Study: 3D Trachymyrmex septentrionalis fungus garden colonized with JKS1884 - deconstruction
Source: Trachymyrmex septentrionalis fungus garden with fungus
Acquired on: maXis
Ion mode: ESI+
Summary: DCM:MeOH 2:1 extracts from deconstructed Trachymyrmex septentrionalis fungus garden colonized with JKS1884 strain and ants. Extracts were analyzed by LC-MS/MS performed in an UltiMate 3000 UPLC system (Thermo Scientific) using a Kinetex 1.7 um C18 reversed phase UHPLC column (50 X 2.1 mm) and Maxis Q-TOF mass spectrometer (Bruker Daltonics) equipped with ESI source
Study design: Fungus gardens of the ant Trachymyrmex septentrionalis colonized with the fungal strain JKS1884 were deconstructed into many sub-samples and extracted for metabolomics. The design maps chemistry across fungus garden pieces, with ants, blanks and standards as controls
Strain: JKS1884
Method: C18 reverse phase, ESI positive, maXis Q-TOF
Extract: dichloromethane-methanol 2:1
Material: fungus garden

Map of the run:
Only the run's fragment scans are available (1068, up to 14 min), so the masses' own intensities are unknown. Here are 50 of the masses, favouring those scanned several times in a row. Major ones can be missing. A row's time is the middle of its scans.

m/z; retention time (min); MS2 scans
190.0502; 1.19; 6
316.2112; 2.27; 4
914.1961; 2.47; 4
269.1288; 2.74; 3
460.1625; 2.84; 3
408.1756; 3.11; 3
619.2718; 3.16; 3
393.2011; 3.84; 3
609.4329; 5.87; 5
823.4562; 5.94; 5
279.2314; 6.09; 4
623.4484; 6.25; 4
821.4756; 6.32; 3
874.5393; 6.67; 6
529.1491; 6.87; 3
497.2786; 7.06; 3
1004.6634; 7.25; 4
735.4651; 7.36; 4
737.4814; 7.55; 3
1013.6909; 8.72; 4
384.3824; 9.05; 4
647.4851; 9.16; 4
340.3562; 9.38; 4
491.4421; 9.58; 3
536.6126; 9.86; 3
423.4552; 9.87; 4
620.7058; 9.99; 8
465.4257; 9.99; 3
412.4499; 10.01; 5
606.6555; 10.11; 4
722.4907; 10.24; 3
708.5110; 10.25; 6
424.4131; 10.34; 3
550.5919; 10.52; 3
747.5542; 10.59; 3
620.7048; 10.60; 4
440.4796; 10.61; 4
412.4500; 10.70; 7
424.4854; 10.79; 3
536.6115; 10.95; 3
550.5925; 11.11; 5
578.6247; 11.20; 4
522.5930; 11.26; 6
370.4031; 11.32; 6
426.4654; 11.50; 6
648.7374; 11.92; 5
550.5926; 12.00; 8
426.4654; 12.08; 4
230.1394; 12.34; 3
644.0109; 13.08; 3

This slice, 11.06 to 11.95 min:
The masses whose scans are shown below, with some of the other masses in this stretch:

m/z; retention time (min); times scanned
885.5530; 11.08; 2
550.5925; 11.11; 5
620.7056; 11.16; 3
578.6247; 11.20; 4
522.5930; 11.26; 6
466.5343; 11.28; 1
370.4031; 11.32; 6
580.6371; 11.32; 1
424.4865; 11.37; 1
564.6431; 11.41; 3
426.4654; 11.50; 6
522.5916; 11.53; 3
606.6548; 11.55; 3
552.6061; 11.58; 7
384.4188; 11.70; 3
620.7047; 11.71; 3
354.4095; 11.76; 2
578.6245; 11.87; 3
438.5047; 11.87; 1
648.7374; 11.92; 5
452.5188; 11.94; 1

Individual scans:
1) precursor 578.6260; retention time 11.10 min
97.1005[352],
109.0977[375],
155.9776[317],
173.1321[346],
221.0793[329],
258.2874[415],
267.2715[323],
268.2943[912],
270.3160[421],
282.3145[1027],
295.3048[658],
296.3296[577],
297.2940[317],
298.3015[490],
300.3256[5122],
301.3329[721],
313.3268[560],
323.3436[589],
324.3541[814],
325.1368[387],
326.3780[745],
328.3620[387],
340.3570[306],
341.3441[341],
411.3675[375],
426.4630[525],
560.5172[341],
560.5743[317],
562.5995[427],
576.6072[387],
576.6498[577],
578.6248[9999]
By mass alone: 173.1321 C13H17+, 97.1005 C7H13+.

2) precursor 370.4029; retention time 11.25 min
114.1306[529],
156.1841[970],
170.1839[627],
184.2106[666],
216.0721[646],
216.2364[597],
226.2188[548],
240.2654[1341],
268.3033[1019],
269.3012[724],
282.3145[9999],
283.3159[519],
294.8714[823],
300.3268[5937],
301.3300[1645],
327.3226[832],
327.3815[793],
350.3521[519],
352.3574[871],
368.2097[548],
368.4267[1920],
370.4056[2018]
Tentative formulas, best first: C24H52NO+, score 0.13.

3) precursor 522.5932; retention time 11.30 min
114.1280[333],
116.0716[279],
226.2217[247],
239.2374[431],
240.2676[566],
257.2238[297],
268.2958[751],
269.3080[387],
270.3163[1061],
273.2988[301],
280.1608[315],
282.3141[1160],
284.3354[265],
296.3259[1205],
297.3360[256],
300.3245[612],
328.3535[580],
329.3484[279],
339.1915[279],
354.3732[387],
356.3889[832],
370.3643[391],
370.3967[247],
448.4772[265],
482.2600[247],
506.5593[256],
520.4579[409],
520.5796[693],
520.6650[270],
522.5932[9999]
By mass alone: 116.0716 C5H10NO2+, 114.1280 C7H16N+.

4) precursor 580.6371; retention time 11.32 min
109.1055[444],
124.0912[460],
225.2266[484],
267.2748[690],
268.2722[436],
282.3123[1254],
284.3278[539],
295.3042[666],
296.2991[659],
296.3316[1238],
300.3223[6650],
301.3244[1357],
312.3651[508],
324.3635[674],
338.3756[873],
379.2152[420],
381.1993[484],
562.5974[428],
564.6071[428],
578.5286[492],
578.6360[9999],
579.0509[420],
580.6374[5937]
Tentative composition C39H82NO+. Some main peaks are unassigned, so the spectrum may be mixed.

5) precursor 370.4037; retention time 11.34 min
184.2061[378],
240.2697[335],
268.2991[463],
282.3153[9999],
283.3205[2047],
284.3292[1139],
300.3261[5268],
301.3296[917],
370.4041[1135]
The ion is C24H52NO+. Likely class: Organonitrogen compounds.
Peak formulas, by exact mass:
268.2991 C18H38N+
282.3153 C19H40N+ (C5H12O lost)
300.3261 C19H42NO+ (C5H10 lost)
370.4041 C24H52NO+ (precursor)

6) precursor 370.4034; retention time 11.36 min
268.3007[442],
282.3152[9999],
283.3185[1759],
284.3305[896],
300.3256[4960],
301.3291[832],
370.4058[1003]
The ion is C24H52NO+. Likely class: Organonitrogen compounds.
Peak formulas, by exact mass:
268.3007 C18H38N+
282.3152 C19H40N+ (C5H12O lost)
284.3305 C19H42N+ (C5H10O lost)
300.3256 C19H42NO+ (C5H10 lost)
370.4058 C24H52NO+ (precursor)

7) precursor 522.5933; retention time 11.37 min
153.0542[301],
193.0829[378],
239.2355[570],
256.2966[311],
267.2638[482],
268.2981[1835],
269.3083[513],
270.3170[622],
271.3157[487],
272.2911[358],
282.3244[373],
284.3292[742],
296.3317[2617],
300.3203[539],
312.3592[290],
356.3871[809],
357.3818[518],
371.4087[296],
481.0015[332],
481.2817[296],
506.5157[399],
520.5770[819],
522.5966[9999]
Tentative composition C36H76N+. This scan alone may not settle the call.

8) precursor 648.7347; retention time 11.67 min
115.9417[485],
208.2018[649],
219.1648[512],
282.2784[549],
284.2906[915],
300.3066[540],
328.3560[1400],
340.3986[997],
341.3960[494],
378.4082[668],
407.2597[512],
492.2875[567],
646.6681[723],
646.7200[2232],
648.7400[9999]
Tentative composition C45H94N+. This scan alone may not settle the call.

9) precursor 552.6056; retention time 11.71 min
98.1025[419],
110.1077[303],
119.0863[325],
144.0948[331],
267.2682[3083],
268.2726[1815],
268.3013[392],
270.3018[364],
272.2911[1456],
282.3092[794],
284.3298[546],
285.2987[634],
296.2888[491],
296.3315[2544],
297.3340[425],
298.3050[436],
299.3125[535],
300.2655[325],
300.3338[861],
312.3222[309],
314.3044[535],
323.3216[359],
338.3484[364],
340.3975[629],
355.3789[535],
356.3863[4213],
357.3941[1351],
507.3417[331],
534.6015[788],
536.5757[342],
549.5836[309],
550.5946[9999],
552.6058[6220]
Tentative composition C37H78NO+. This scan alone may not settle the call.

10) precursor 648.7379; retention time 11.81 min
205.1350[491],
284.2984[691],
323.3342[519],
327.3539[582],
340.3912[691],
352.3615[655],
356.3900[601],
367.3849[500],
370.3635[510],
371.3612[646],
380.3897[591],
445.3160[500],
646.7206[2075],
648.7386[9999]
Tentative composition C45H94N+.

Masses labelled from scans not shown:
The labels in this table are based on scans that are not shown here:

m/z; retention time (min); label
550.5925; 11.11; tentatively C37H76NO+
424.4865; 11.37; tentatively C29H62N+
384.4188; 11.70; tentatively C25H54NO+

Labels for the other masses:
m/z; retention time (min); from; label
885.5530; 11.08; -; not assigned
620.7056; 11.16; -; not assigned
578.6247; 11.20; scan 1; not assigned
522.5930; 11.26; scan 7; tentatively C36H76N+
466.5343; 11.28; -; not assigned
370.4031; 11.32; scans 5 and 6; C24H52NO+
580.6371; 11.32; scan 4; tentatively C39H82NO+ (the spectrum may be mixed)
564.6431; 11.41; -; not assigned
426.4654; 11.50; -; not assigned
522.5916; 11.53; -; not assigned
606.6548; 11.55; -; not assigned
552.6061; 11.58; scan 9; tentatively C37H78NO+
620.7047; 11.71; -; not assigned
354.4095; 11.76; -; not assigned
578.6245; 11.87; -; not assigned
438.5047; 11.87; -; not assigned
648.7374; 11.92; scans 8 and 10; tentatively C45H94N+
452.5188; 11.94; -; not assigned